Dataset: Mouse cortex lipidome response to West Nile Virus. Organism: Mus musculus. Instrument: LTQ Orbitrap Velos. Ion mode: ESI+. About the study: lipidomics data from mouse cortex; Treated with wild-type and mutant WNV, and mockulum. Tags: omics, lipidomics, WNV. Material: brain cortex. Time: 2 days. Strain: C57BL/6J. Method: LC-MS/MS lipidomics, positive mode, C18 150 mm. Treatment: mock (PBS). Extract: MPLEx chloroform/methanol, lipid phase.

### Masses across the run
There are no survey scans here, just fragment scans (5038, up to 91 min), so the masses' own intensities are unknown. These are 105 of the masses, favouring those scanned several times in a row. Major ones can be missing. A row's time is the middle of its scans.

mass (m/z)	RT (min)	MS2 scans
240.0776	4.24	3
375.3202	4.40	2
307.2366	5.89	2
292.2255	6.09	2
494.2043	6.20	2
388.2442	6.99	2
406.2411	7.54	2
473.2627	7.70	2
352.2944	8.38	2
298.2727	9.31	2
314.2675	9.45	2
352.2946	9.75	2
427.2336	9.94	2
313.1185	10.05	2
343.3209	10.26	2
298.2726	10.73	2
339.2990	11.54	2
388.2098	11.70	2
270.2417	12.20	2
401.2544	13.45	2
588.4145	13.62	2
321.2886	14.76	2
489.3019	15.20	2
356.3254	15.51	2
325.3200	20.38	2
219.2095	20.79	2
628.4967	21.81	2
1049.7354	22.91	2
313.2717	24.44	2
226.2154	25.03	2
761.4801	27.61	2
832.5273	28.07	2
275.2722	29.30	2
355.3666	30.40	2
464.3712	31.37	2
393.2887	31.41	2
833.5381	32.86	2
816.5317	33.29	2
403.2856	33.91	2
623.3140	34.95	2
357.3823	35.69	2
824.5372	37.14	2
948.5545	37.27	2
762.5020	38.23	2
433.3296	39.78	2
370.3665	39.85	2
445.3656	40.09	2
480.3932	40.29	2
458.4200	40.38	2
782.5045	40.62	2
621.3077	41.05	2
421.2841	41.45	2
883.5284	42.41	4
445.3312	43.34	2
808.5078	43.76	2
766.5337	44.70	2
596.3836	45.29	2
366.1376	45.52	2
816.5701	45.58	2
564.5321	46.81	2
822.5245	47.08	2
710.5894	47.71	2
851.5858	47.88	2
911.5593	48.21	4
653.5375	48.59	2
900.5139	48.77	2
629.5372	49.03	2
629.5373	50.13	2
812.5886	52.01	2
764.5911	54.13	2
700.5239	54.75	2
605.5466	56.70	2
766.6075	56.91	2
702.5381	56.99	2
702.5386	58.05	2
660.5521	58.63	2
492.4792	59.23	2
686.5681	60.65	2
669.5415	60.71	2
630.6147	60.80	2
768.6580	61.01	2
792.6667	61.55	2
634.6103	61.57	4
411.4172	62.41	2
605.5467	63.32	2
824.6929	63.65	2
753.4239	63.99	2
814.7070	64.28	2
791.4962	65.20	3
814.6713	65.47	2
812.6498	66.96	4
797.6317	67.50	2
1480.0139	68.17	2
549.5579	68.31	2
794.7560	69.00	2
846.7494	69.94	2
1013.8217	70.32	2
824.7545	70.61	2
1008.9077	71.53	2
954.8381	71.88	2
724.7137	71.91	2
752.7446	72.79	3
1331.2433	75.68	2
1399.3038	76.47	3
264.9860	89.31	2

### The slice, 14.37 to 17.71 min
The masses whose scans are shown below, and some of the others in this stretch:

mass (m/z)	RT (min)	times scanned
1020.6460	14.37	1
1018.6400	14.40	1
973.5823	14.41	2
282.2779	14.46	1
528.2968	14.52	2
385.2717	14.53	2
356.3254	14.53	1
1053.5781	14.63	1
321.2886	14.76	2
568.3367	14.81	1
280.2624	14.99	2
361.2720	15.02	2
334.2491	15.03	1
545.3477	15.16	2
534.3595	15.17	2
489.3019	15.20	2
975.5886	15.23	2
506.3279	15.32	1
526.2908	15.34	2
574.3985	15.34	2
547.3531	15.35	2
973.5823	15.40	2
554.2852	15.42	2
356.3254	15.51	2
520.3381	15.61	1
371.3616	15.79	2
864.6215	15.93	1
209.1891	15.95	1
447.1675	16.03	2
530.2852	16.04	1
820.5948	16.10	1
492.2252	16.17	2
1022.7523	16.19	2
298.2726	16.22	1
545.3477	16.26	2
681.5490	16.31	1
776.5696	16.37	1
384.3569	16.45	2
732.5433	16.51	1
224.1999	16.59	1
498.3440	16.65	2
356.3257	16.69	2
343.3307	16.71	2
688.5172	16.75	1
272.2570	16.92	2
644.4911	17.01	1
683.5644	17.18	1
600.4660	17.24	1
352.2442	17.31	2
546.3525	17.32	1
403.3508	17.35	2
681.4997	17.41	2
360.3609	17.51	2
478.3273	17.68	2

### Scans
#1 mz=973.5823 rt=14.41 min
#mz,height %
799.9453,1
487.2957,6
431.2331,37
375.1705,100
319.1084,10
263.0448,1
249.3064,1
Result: Tentative composition C58H87O8P2+. Estimated probability 0.83.
Peak formulas, by exact mass: 375.1705 C21H28O4P+; 319.1084 C17H20O4P+

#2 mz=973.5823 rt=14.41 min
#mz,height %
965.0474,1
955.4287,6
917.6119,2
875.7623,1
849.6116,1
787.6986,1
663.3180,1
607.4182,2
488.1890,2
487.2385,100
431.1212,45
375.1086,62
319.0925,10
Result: Tentative composition C58H87O8P2+. This scan alone may not settle the call.

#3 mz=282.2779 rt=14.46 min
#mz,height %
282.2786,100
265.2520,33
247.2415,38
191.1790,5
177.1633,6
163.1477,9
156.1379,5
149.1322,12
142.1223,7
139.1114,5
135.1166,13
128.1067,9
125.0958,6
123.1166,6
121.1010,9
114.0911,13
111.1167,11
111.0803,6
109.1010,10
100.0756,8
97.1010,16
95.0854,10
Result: Tentatively the lipid FA 18:1 amide (C18H35NO, [M+H]+). Estimated probability 0.53.
Peak formulas, by exact mass: 282.2786 C18H36NO+ (precursor); 265.2520 C18H33O+ loss of NH3; 247.2415 C18H31+ loss of H2O + NH3; 156.1379 C9H18NO+; 149.1322 C11H17+; 142.1223 C8H16NO+; 139.1114 C9H15O+; 135.1166 C10H15+; 128.1067 C7H14NO+; 125.0958 C8H13O+; 123.1166 C9H15+; 121.1010 C9H13+; 114.0911 C6H12NO+; 111.1167 C8H15+; 111.0803 C7H11O+; 109.1010 C8H13+; 100.0756 C5H10NO+; 97.1010 C7H13+; 95.0854 C7H11+

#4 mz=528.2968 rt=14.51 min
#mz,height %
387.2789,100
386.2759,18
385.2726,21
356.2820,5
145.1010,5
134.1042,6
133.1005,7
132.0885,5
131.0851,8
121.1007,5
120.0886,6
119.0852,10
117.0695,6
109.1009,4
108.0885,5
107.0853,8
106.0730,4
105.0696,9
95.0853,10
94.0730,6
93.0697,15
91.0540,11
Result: Precursor loses C2H8NO4P to 387.2789. By mass alone: 145.1010 C11H13+, 133.1005 C10H13+, 131.0851 C10H11+, 121.1007 C9H13+, 119.0852 C9H11+, 117.0695 C9H9+, 107.0853 C8H11+, 105.0696 C8H9+, 95.0853 C7H11+, 93.0697 C7H9+, 91.0540 C7H7+.

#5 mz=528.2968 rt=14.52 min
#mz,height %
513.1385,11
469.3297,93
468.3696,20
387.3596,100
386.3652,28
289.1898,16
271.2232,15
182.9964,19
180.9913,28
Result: Tentative composition C27H45NO7P+. What was isolated is the M+2 isotope of that ion.

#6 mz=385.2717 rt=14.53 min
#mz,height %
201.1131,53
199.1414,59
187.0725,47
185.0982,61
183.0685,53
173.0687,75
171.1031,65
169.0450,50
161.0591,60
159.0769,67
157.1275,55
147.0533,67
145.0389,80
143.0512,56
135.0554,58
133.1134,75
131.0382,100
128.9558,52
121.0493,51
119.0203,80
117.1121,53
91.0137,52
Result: Composition C25H37O3+; not identified further. This scan alone may not settle the call. Some main peaks are unassigned, so the spectrum may be mixed.

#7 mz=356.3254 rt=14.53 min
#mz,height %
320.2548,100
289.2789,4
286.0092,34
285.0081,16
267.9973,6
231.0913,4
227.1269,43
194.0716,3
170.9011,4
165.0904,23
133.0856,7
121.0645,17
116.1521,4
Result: By mass alone: 133.0856 C6H13O3+, 121.0645 C8H9O+.

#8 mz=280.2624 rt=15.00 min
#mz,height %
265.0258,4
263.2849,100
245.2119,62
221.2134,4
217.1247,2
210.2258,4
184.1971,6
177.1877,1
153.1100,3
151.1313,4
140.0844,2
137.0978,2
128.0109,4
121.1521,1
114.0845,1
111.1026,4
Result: Composition C18H34NO+; not identified further. This scan alone may not settle the call. Some main peaks are unassigned, so the spectrum may be mixed.

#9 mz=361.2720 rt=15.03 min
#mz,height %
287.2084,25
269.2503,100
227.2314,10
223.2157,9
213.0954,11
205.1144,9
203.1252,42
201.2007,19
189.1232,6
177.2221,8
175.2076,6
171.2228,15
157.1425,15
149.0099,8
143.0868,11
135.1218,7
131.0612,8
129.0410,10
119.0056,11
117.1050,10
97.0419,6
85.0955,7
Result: Composition C23H37O3+; not identified further. This scan alone may not settle the call. Some main peaks are unassigned, so the spectrum may be mixed.

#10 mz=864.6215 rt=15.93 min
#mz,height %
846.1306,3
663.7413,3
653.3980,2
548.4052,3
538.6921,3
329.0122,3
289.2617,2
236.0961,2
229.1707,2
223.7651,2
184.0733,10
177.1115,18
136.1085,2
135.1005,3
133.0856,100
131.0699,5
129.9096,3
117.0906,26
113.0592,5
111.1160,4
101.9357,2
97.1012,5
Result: C42H90NO16+; most likely C42H86O16 as [M+NH4]+. No structure assigned. Estimated probability 0.81.
Peak formulas, by exact mass: 177.1115 C8H17O4+; 133.0856 C6H13O3+; 131.0699 C6H11O3+; 117.0906 C6H13O2+; 113.0592 C6H9O2+; 97.1012 C7H13+
Chance of each structure for C42H86O16 [M+NH4]+: CCCCCCCCCCCCOCCOCCOCCOCCOCCOCCOCCOCCOCCOCCOCCOCCOCCOCCOCCO, p=0.45; not listed, p=0.55

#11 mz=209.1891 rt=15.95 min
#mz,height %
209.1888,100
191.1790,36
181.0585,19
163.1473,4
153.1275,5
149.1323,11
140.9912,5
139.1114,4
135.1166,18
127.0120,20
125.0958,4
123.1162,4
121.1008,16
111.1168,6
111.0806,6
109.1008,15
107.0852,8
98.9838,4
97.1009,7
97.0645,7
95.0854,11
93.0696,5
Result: Tentatively the lipid FA 14:1 (C14H26O2, [M+H-H2O]+). Estimated probability 0.54.
Peak formulas, by exact mass: 209.1888 C14H25O+ (precursor); 191.1790 C14H23+ loss of H2O; 163.1473 C12H19+ loss of C2H6O; 153.1275 C10H17O+ loss of C4H8; 149.1323 C11H17+ loss of C3H8O; 139.1114 C9H15O+ loss of C5H10; 135.1166 C10H15+ loss of C4H10O; 125.0958 C8H13O+ loss of C6H12; 123.1162 C9H15+ loss of C5H10O; 121.1008 C9H13+ loss of C5H12O; 111.1168 C8H15+ loss of C6H10O; 111.0806 C7H11O+ loss of C7H14; 109.1008 C8H13+; 107.0852 C8H11+; 97.1009 C7H13+; 97.0645 C6H9O+; 95.0854 C7H11+; 93.0696 C7H9+

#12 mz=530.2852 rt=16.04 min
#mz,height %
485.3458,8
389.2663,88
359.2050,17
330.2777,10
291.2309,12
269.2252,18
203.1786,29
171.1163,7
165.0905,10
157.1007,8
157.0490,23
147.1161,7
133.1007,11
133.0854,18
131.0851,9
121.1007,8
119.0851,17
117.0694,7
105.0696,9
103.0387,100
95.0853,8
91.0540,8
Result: C26H45NO8P+; most likely C26H44NO8P as [M+H]+. No structure assigned. Estimated probability 0.97. Class: Glycerophospholipids.
Peak formulas, by exact mass: 389.2663 C24H37O4+; 330.2777 C22H36NO+; 291.2309 C19H31O2+; 269.2252 C20H29+; 203.1786 C15H23+; 171.1163 C13H15+; 165.0905 C10H13O2+; 157.1007 C12H13+; 157.0490 C7H9O4+; 147.1161 C11H15+; 133.1007 C10H13+; 133.0854 C6H13O3+; 131.0851 C10H11+; 121.1007 C9H13+; 119.0851 C9H11+; 117.0694 C9H9+; 105.0696 C8H9+; 103.0387 C4H7O3+; 95.0853 C7H11+; 91.0540 C7H7+
Chance of each structure for C26H44NO8P [M+H]+: CCCCCC=CCC=CCC=CCC=CCCCC(=O)OCC(COP(=O)(O)OCCN)OC=O (in silico), p=0.07; CCCCCC=CCC=CCC=CCC=CCCCC(=O)OC(COC=O)COP(=O)(O)OCCN (in silico), p=0.06; not listed, p=0.87

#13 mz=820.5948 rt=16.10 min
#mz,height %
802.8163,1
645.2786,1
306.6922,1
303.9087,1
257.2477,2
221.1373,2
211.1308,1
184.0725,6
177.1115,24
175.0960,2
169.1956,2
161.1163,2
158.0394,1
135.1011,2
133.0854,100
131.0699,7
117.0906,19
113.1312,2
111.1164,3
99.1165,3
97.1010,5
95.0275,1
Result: C40H86NO15+; most likely C40H82O15 as [M+NH4]+. No structure assigned. Estimated probability 0.96. Class: Organooxygen compounds.
Peak formulas, by exact mass: 177.1115 C8H17O4+; 133.0854 C6H13O3+; 131.0699 C6H11O3+; 117.0906 C6H13O2+; 97.1010 C7H13+
Chance of each structure for C40H82O15 [M+NH4]+: CCCCCCCCCCCCOCCOCCOCCOCCOCCOCCOCCOCCOCCOCCOCCOCCOCCOCCO, p=0.45; not listed, p=0.55

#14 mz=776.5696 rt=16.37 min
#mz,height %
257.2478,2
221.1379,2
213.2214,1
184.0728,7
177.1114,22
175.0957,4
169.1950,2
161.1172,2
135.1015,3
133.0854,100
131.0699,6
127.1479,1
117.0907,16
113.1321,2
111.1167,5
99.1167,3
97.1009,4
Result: [M+NH4]+ of C38H78O14; a weak lead is CCCCCCCCCCCCOCCOCCOCCOCCOCCOCCOCCOCCOCCOCCOCCOCCOCCO or something close to it. Estimated probability 0.57. Class: Organooxygen compounds.
Peak formulas, by exact mass: 177.1114 C8H17O4+; 133.0854 C6H13O3+; 131.0699 C6H11O3+; 117.0907 C6H13O2+; 111.1167 C8H15+; 97.1009 C7H13+

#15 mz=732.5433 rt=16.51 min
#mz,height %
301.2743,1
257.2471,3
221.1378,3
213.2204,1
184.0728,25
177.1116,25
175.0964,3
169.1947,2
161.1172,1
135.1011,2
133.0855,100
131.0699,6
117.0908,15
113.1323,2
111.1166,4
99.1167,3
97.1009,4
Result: [M+NH4]+ of C36H74O13; a weak lead is CCCCCCCCCCCCOCCOCCOCCOCCOCCOCCOCCOCCOCCOCCOCCOCCO or something close to it. Estimated probability 0.56. Class: Organooxygen compounds.
Peak formulas, by exact mass: 177.1116 C8H17O4+; 133.0855 C6H13O3+; 131.0699 C6H11O3+; 117.0908 C6H13O2+; 97.1009 C7H13+

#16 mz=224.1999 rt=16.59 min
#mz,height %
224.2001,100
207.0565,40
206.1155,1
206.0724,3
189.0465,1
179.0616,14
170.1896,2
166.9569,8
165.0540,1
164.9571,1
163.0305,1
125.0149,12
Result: Tentative composition C14H26NO+. This scan alone may not settle the call.

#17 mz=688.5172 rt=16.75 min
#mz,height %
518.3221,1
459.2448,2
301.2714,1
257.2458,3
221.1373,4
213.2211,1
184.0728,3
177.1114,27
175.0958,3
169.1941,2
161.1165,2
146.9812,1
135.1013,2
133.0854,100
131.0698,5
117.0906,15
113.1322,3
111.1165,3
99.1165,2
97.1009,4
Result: [M+NH4]+ of C34H70O12; a weak lead is CCCCCCCCCCCCOCCOCCOCCOCCOCCOCCOCCOCCOCCOCCOCCO or something close to it. Estimated probability 0.69.
Peak formulas, by exact mass: 177.1114 C8H17O4+; 133.0854 C6H13O3+; 131.0698 C6H11O3+; 117.0906 C6H13O2+; 97.1009 C7H13+

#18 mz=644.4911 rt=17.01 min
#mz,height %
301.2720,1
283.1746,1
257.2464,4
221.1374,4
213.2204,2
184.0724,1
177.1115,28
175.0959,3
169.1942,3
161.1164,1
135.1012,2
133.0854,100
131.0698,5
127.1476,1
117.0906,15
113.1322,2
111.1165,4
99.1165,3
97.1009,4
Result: [M+NH4]+ of C32H66O11; a weak lead is CCCCCCCCCCCCOCCOCCOCCOCCOCCOCCOCCOCCOCCOCCO or something close to it. Estimated probability 0.70. Class: Organooxygen compounds.
Peak formulas, by exact mass: 257.2464 C16H33O2+; 177.1115 C8H17O4+; 133.0854 C6H13O3+; 131.0698 C6H11O3+; 117.0906 C6H13O2+; 111.1165 C8H15+; 97.1009 C7H13+

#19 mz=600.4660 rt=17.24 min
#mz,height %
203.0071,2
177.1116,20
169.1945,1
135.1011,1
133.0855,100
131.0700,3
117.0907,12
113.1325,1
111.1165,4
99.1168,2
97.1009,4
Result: [M+NH4]+ of C30H62O10: Polidocanol, CCCCCCCCCCCCOCCOCCOCCOCCOCCOCCOCCOCCOCCO, or an isomer much like it. Estimated probability 0.91. Class: Organooxygen compounds.
Peak formulas, by exact mass: 177.1116 C8H17O4+; 133.0855 C6H13O3+; 117.0907 C6H13O2+; 111.1165 C8H15+; 97.1009 C7H13+

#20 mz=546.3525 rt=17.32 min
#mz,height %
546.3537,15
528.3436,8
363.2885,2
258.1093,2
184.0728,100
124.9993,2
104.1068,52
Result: lysophosphatidylcholine; LPC 20:3; C28H52NO7P; [M+H]+.
Peak formulas, by exact mass: 546.3537 C28H53NO7P+ (precursor); 528.3436 C28H51NO6P+ loss of H2O; 184.0728 C5H15NO4P+; 104.1068 C5H14NO+

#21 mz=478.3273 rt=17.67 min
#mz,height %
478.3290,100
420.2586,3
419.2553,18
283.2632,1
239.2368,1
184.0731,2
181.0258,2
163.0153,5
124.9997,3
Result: Composition C24H49NO6P+; not identified further. Estimated probability 0.99. Class: Glycerophospholipids.
Peak formulas, by exact mass: 478.3290 C24H49NO6P+ (precursor); 419.2553 C21H40O6P+ loss of C3H9N; 184.0731 C5H15NO4P+; 181.0258 C5H10O5P+; 163.0153 C5H8O4P+; 124.9997 C2H6O4P+

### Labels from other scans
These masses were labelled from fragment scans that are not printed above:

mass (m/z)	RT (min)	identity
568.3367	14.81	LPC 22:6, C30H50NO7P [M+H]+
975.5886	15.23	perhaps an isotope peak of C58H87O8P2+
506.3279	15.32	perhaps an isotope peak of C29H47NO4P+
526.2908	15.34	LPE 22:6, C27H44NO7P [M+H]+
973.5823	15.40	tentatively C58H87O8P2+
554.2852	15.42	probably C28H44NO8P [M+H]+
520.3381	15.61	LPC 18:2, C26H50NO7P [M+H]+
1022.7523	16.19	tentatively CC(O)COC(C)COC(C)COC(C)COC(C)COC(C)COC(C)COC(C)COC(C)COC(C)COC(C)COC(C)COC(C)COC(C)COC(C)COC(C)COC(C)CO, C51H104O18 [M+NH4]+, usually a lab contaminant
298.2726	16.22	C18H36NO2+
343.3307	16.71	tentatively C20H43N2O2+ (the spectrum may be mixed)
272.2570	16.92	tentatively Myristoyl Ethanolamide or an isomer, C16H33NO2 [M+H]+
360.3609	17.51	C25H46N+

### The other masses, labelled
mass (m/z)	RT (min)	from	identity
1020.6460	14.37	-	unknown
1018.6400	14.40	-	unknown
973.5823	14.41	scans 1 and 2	tentatively C58H87O8P2+
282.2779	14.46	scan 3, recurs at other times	tentatively FA 18:1 amide, C18H35NO [M+H]+, usually a lab contaminant (perhaps background, or a peak's tail)
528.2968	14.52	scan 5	perhaps an isotope peak of C27H45NO7P+
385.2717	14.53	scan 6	probably C25H37O3+ (the spectrum may be mixed)
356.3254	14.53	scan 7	unknown
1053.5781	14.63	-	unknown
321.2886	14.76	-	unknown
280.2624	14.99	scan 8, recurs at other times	probably C18H34NO+ (the spectrum may be mixed) (perhaps background, or a peak's tail)
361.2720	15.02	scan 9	probably C23H37O3+ (the spectrum may be mixed)
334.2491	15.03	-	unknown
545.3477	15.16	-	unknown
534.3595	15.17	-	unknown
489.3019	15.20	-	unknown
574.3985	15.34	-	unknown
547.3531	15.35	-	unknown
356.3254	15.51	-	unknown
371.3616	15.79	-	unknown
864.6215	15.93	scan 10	probably C42H86O16 [M+NH4]+
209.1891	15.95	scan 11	tentatively FA 14:1, C14H26O2 [M+H-H2O]+
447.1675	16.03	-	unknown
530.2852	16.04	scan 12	probably C26H44NO8P [M+H]+
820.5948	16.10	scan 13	probably C40H82O15 [M+NH4]+
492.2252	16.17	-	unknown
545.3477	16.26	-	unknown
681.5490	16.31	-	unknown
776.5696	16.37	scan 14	tentatively CCCCCCCCCCCCOCCOCCOCCOCCOCCOCCOCCOCCOCCOCCOCCOCCOCCO or an isomer, C38H78O14 [M+NH4]+, usually a lab contaminant
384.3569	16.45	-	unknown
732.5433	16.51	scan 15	tentatively CCCCCCCCCCCCOCCOCCOCCOCCOCCOCCOCCOCCOCCOCCOCCOCCO or an isomer, C36H74O13 [M+NH4]+, usually a lab contaminant
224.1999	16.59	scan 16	tentatively C14H26NO+
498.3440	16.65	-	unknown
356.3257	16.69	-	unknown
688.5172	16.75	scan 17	tentatively CCCCCCCCCCCCOCCOCCOCCOCCOCCOCCOCCOCCOCCOCCOCCO or an isomer, C34H70O12 [M+NH4]+, usually a lab contaminant
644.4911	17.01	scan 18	tentatively CCCCCCCCCCCCOCCOCCOCCOCCOCCOCCOCCOCCOCCOCCO or an isomer, C32H66O11 [M+NH4]+, usually a lab contaminant
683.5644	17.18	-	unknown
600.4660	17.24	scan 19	Polidocanol or an isomer, C30H62O10 [M+NH4]+, usually a lab contaminant
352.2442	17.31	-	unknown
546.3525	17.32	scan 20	LPC 20:3, C28H52NO7P [M+H]+
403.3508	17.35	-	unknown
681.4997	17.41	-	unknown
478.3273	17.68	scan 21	C24H49NO6P+